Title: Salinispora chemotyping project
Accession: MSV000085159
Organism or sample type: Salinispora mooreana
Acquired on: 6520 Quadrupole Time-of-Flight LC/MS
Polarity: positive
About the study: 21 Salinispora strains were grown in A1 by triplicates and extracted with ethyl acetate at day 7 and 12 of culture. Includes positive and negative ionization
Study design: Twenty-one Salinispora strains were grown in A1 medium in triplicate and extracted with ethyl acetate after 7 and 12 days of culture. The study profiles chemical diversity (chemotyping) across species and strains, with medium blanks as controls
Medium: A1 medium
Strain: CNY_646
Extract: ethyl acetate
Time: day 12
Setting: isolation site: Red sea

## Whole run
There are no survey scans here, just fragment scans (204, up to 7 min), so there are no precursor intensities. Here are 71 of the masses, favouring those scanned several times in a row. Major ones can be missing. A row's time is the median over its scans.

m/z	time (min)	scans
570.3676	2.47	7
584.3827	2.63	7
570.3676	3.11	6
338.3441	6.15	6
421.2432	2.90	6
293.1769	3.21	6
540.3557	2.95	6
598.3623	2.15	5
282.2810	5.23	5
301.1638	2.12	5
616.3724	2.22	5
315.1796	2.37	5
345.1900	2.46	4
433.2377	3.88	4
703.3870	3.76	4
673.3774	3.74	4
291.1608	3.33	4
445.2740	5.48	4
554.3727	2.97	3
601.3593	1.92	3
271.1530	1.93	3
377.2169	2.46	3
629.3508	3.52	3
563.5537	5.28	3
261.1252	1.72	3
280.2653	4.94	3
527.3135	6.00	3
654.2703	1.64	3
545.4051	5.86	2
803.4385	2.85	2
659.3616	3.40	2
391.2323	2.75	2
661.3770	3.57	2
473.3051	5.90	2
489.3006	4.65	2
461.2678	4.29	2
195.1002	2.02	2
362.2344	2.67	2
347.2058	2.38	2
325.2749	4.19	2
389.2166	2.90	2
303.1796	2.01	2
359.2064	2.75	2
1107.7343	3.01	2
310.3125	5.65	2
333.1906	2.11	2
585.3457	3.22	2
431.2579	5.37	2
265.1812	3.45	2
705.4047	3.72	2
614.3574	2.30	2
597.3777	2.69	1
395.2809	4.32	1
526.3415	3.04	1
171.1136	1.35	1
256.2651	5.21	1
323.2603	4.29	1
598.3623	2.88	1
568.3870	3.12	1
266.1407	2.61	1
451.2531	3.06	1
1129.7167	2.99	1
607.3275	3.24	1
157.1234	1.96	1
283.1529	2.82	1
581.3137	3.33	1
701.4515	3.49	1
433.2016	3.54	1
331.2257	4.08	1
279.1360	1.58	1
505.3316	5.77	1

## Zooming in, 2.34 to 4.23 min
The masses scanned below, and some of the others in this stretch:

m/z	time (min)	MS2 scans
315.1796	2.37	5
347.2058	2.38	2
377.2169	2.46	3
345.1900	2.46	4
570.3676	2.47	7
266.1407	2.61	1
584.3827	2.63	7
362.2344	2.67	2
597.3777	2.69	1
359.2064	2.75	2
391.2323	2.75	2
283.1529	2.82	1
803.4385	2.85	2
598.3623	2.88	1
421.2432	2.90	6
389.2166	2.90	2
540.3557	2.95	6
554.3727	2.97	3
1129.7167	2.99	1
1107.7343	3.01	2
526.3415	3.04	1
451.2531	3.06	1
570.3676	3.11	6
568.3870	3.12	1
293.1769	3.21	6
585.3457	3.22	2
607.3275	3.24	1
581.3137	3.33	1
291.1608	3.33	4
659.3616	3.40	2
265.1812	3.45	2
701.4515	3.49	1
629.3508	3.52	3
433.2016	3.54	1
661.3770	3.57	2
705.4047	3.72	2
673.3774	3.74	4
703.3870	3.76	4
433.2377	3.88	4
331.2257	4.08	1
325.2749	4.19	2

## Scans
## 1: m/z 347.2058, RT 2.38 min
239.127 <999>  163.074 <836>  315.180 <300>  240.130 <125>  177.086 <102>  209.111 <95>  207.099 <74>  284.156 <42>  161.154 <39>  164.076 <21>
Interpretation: [M+H]+ of C13H26N6O5; best candidate, uncertain: COCNc1nc(N(COC)COC)nc(N(COC)COC)n1. (p = 0.69). Class: Triazines.
Annotated peaks: 239.127: C11H17N3O3+• | 177.086: C6H13N2O4+
Structure candidates for C13H26N6O5 [M+H]+, most likely first: COCNc1nc(N(COC)COC)nc(N(COC)COC)n1 0.69 | other 0.31

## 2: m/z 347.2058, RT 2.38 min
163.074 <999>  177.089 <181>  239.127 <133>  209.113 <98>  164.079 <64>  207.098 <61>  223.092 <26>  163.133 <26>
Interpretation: [M+H]+ of C13H26N6O5; best candidate, uncertain: COCNc1nc(N(COC)COC)nc(N(COC)COC)n1. (p = 0.69). Class: Triazines.
Annotated peaks: 239.127: C11H17N3O3+• | 209.113: C7H17N2O5+ | 207.098: C7H15N2O5+
Structure candidates for C13H26N6O5 [M+H]+, most likely first: COCNc1nc(N(COC)COC)nc(N(COC)COC)n1 0.69 | other 0.31

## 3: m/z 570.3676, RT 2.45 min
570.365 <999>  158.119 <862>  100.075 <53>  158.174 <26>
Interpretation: Composition C30H52NO9+; not identified further. This scan alone may not settle the call.

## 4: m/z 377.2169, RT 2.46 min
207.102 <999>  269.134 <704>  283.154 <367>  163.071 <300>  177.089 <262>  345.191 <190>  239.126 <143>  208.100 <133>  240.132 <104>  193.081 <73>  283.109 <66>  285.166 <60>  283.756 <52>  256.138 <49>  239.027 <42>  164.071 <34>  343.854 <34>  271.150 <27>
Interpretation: [M+H]+ of C14H28N6O6, probably COCN(CO)c1nc(N(COC)COC)nc(N(COC)COC)n1. (p = 0.76). Class: Organonitrogen compounds.
Annotated peaks: 285.166: C11H21N6O3+ | 283.154: C13H21N3O4+• | 256.138: C10H18N5O3+ | 193.081: C6H13N2O5+ | 177.089: C7H9N6+
Structure candidates for C14H28N6O6 [M+H]+, most likely first: COCN(CO)c1nc(N(COC)COC)nc(N(COC)COC)n1 0.76 | COCN(COC)c1nc(N(COC)COC)nc(N(COC)OC)n1 0.05 | other 0.19

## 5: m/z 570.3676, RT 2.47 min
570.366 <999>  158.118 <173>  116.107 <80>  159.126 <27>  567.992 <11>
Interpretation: Likely formula C30H51NO9 ([M+H]+, ion C30H52NO9+). (p = 0.89). Class: Organooxygen compounds. This scan alone may not settle the call.
Annotated peaks: 570.366: precursor | 158.118: C8H16NO2+ | 116.107: C6H14NO+
Structure candidates for C30H51NO9 [M+H]+, most likely first: CCC1OC(=O)C(C)C(=O)C(C)C(OC2OC(C)CC(N(C)C)C2O)C(C)(OC)CC(C)C(=O)C(C)=CC1(C)O 0.12 | CCC1OC(=O)C(C)C(O)C(C)C(OC2OC(C)CC(N(C)C)C2O)C2(C)CC(C)C3(OC1(C)C=C3COC)O2 0.07 | CCC1OC(=O)CC(O)C(C)C(OC2OC(C)CC(N(C)C)C2O)C(C)CC(C)C(=O)C=CC2(C)OC2C1CO (in silico) 0.04 | other 0.77

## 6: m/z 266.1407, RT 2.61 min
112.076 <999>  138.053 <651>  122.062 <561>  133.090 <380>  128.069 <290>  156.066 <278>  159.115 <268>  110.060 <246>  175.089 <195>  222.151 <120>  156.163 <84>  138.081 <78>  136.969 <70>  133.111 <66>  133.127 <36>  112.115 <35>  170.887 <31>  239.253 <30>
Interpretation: Best ion formula, uncertain: C14H20NO4+. Some main peaks are unassigned, so the spectrum may be mixed.

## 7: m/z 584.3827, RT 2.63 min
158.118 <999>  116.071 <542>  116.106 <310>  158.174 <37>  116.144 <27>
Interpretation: Low-mass fragments fit 158.118 C8H16NO2+, 116.071 C5H10NO2+. Tentative formulas, best first: C31H54NO9+ 0.17. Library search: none.

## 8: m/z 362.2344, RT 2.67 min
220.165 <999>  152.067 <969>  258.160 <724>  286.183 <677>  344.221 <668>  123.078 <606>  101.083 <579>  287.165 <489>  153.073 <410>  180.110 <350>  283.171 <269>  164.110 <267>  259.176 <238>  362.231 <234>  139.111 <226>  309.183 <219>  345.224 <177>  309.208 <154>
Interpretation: Best ion formula, uncertain: C21H32NO4+. (p = 0.81).
Annotated peaks: 362.231: precursor | 344.221: C21H30NO3+ | 309.183: C21H25O2+ | 287.165: C18H23O3+ | 258.160: C17H22O2+• | 139.111: C9H15O+

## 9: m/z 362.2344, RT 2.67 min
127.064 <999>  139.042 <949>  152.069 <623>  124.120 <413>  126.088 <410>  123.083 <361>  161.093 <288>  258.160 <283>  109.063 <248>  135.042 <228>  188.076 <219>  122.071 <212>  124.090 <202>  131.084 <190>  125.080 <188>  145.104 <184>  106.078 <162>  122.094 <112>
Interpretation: Best ion formula, uncertain: C21H32NO4+. This scan alone may not settle the call. Some main peaks are unassigned, so the spectrum may be mixed.

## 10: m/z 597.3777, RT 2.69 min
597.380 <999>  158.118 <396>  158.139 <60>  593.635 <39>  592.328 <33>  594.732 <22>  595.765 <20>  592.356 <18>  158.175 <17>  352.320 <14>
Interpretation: Low-mass fragments fit 158.139 C6H16N5+, 158.118 C8H16NO2+. No confident formula. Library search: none.

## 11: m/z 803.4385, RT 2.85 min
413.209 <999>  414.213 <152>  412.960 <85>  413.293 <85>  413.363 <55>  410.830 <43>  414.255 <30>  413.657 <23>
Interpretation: [2M+Na]+ of C15H30N6O6; best candidate, uncertain: Hexa(methoxymethyl)melamine, COCN(COC)c1nc(N(COC)COC)nc(N(COC)COC)n1. This ion alone may not settle the call. (p = 0.62)

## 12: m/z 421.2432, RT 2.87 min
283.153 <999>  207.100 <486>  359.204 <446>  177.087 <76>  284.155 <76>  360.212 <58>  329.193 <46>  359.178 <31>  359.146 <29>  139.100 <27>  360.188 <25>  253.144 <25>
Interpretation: [M+H]+ of C16H32N6O7, probably COCOCN(COC)c1nc(N(COC)COC)nc(N(COC)COC)n1. (p = 0.74). Class: Organonitrogen compounds.
Annotated peaks: 359.204: C14H27N6O5+ from *CN(COC)c1nc(N(COC)COC)nc(N(COC)COC)n1 | 329.193: C13H25N6O4+
Structure candidates for C16H32N6O7 [M+H]+, most likely first: COCOCN(COC)c1nc(N(COC)COC)nc(N(COC)COC)n1 0.74 | other 0.26

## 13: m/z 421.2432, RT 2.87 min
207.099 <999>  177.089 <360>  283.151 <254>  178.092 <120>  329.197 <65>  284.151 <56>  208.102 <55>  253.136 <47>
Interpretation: [M+H]+ of C16H32N6O7, probably COCOCN(COC)c1nc(N(COC)COC)nc(N(COC)COC)n1. (p = 0.75). Class: Organonitrogen compounds.
Annotated peaks: 207.099: C8H11N6O+
Structure candidates for C16H32N6O7 [M+H]+, most likely first: COCOCN(COC)c1nc(N(COC)COC)nc(N(COC)COC)n1 0.75 | other 0.25

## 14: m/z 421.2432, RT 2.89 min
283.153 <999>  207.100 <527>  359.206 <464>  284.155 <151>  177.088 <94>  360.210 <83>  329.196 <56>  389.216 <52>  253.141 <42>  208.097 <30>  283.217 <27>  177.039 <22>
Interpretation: [M+H]+ of C16H32N6O7, probably COCOCN(COC)c1nc(N(COC)COC)nc(N(COC)COC)n1. (p = 0.74). Class: Organonitrogen compounds.
Annotated peaks: 389.216: C15H29N6O6+ | 253.141: C9H21N2O6+ | 177.088: C7H9N6+
Structure candidates for C16H32N6O7 [M+H]+, most likely first: COCOCN(COC)c1nc(N(COC)COC)nc(N(COC)COC)n1 0.74 | other 0.26

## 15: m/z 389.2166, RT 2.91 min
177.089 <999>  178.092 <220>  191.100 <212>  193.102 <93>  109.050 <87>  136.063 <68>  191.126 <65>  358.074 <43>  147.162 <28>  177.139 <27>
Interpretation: Likely formula C15H28N6O6 ([M+H]+, ion C15H29N6O6+). This scan alone may not settle the call. (p = 0.71).
Annotated peaks: 177.089: C7H9N6+
Structure candidates for C15H28N6O6 [M+H]+, most likely first: COCN(COC)c1nc(N(COC)COC)nc(N2COC(C)OC2)n1 0.07 | COCN(CC=O)c1nc(N(COC)COC)nc(N(COC)COC)n1 0.05 | other 0.88

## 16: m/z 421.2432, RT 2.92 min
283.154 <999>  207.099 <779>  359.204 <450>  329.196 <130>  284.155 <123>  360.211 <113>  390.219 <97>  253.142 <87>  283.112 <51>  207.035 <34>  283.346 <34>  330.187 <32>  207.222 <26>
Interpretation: [M+H]+ of C16H32N6O7, probably COCOCN(COC)c1nc(N(COC)COC)nc(N(COC)COC)n1. (p = 0.73). Class: Organonitrogen compounds.
Annotated peaks: 359.204: C14H27N6O5+ from *CN(COC)c1nc(N(COC)COC)nc(N(COC)COC)n1 | 329.196: C15H27N3O5+• | 207.099: C8H11N6O+
Structure candidates for C16H32N6O7 [M+H]+, most likely first: COCOCN(COC)c1nc(N(COC)COC)nc(N(COC)COC)n1 0.73 | other 0.27

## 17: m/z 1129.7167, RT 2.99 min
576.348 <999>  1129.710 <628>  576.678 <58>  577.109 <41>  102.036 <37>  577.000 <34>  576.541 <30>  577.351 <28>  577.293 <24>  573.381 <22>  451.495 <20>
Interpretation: Composition C60H102N2NaO16+; not identified further. This ion alone may not settle the call. Some main peaks are unassigned, so the spectrum may be mixed.

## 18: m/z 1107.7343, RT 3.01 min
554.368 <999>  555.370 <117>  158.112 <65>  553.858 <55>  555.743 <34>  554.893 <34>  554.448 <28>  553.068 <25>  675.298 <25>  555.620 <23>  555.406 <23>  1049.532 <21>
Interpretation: Composition C60H103N2O16+; not identified further. This ion alone may not settle the call. Some main peaks are unassigned, so the spectrum may be mixed.

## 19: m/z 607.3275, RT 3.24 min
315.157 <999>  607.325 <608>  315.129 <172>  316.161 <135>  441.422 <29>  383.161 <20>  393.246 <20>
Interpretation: Tentative formulas, best first: C28H51N2O10S+ 0.28. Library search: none.

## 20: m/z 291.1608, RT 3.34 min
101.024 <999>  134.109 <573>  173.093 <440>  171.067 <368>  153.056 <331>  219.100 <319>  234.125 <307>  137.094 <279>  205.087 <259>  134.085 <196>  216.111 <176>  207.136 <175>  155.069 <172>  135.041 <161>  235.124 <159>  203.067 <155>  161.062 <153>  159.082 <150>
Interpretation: Best ion formula, uncertain: C17H23O4+. (p = 0.84).
Annotated peaks: 234.125: C14H18O3+• | 219.100: C13H15O3+ | 207.136: C13H19O2+ | 205.087: C12H13O3+ | 155.069: C8H11O3+ | 153.056: C8H9O3+ | 134.109: C10H14+• | 101.024: C4H5O3+

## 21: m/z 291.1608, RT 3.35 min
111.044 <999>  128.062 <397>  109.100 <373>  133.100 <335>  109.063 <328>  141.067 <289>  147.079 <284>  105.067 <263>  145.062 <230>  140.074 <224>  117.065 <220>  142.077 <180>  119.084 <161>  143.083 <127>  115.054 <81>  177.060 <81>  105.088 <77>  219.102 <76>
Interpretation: Composition C17H23O4+; not identified further. (p = 0.95).
Annotated peaks: 219.102: C13H15O3+ | 147.079: C10H11O+ | 142.077: C11H10+• | 133.100: C10H13+ | 128.062: C10H8+• | 119.084: C9H11+ | 115.054: C9H7+ | 111.044: C6H7O2+ | 109.100: C8H13+

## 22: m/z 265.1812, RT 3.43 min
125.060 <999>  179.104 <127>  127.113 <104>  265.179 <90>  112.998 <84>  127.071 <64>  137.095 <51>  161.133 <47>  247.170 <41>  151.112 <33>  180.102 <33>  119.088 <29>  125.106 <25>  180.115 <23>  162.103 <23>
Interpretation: Best ion formula, uncertain: C16H25O3+. (p = 0.81).
Annotated peaks: 265.179: precursor | 247.170: C16H23O2+ | 161.133: C12H17+ | 137.095: C9H13O+ | 125.060: C7H9O2+

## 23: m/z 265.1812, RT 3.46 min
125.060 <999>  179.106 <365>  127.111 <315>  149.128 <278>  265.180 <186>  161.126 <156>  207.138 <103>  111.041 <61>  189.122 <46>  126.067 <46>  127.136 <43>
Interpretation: Best ion formula, uncertain: C16H25O3+. (p = 0.81).
Annotated peaks: 265.180: precursor | 207.138: C13H19O2+ | 179.106: C11H15O2+ | 127.111: C8H15O+ | 125.060: C7H9O2+

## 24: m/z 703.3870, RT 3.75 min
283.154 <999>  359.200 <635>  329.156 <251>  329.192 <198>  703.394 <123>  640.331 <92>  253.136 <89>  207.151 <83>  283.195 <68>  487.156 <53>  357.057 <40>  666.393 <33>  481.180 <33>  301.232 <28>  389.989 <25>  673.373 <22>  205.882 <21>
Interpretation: Tentative formulas, best first: C46H53ClFN2O+ 0.57. Top candidate: [M+H]+ of C46H52ClFN2O. Assuming C46H53ClFN2O+: assigned ions: 640.331 C44H47ClNO+, 487.156 C32H24ClN2O+, 283.195 C13H29ClFN2O+, 283.154 C15H24ClN2O+, 253.136 C15H22ClO+, 207.151 C11H24ClO+. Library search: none.

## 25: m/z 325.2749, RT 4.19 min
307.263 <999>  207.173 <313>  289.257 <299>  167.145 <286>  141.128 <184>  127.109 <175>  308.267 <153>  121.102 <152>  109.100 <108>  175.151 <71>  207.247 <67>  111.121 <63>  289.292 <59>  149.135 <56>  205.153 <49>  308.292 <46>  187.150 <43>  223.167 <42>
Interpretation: Likely formula C20H36O3 ([M+H]+, ion C20H37O3+). (p = 0.81).
Annotated peaks: 307.263: C20H35O2+ | 223.167: C14H23O2+ | 207.173: C14H23O+ | 121.102: C9H13+ | 109.100: C8H13+

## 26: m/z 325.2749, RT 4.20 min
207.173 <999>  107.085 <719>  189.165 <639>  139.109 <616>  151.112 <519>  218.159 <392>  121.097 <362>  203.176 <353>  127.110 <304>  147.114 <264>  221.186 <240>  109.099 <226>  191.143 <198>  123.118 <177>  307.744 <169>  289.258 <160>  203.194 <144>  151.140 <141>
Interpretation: Likely formula C20H36O3 ([M+H]+, ion C20H37O3+). Some main peaks are unassigned, so the spectrum may be mixed.

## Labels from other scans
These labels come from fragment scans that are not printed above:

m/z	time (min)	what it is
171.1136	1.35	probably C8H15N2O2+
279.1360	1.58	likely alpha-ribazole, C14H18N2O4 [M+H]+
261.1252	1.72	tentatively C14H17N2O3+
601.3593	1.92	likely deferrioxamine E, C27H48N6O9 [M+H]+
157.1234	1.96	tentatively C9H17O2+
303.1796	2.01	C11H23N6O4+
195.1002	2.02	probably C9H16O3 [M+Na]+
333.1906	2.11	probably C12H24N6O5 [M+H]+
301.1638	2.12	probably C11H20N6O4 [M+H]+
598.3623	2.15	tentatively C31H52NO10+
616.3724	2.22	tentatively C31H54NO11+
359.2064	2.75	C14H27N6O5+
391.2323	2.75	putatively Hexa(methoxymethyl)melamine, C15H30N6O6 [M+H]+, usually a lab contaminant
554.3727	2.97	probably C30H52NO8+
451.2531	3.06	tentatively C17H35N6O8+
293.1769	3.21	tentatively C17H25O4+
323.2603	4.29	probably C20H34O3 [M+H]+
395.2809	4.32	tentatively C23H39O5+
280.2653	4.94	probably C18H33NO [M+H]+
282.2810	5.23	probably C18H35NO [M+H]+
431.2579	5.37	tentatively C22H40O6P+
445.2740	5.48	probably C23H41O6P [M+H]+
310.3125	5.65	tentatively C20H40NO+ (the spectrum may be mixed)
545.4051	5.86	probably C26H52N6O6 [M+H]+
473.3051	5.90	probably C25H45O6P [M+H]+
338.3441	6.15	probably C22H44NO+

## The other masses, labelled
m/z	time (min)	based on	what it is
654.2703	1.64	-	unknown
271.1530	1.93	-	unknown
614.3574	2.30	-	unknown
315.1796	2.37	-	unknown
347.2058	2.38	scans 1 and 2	tentatively COCNc1nc(N(COC)COC)nc(N(COC)COC)n1, C13H26N6O5 [M+H]+, usually a lab contaminant
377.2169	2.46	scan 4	likely COCN(CO)c1nc(N(COC)COC)nc(N(COC)COC)n1, C14H28N6O6 [M+H]+, usually a lab contaminant
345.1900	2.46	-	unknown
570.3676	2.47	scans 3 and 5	probably C30H51NO9 [M+H]+
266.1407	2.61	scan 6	tentatively C14H20NO4+ (the spectrum may be mixed)
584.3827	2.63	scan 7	unknown
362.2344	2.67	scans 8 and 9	tentatively C21H32NO4+
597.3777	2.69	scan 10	unknown
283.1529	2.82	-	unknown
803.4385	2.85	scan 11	tentatively Hexa(methoxymethyl)melamine, C15H30N6O6 [2M+Na]+, usually a lab contaminant
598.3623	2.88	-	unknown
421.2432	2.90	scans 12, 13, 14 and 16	likely COCOCN(COC)c1nc(N(COC)COC)nc(N(COC)COC)n1, C16H32N6O7 [M+H]+, usually a lab contaminant
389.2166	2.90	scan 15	probably C15H28N6O6 [M+H]+
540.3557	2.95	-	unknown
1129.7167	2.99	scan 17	probably C60H102N2NaO16+ (the spectrum may be mixed)
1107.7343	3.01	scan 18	probably C60H103N2O16+ (the spectrum may be mixed)
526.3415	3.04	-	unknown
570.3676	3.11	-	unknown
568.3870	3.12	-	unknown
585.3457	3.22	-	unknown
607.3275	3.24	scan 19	unknown
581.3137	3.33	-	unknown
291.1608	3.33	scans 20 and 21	tentatively C17H23O4+
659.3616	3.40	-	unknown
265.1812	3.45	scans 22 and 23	tentatively C16H25O3+
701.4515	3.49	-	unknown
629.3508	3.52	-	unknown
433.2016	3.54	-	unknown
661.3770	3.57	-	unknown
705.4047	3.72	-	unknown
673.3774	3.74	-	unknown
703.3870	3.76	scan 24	unknown
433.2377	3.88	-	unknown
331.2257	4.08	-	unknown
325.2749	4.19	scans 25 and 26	probably C20H36O3 [M+H]+
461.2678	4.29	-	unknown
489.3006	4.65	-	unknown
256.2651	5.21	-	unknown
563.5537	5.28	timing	probably [2M+H]+ of the molecule that gives 282.2810 (C18H35NO)
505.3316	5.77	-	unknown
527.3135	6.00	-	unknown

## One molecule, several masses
- At 5.23 min, 2 masses probably come from one molecule, C18H35NO: 282.2810 [M+H]+ and 563.5537 [2M+H]+.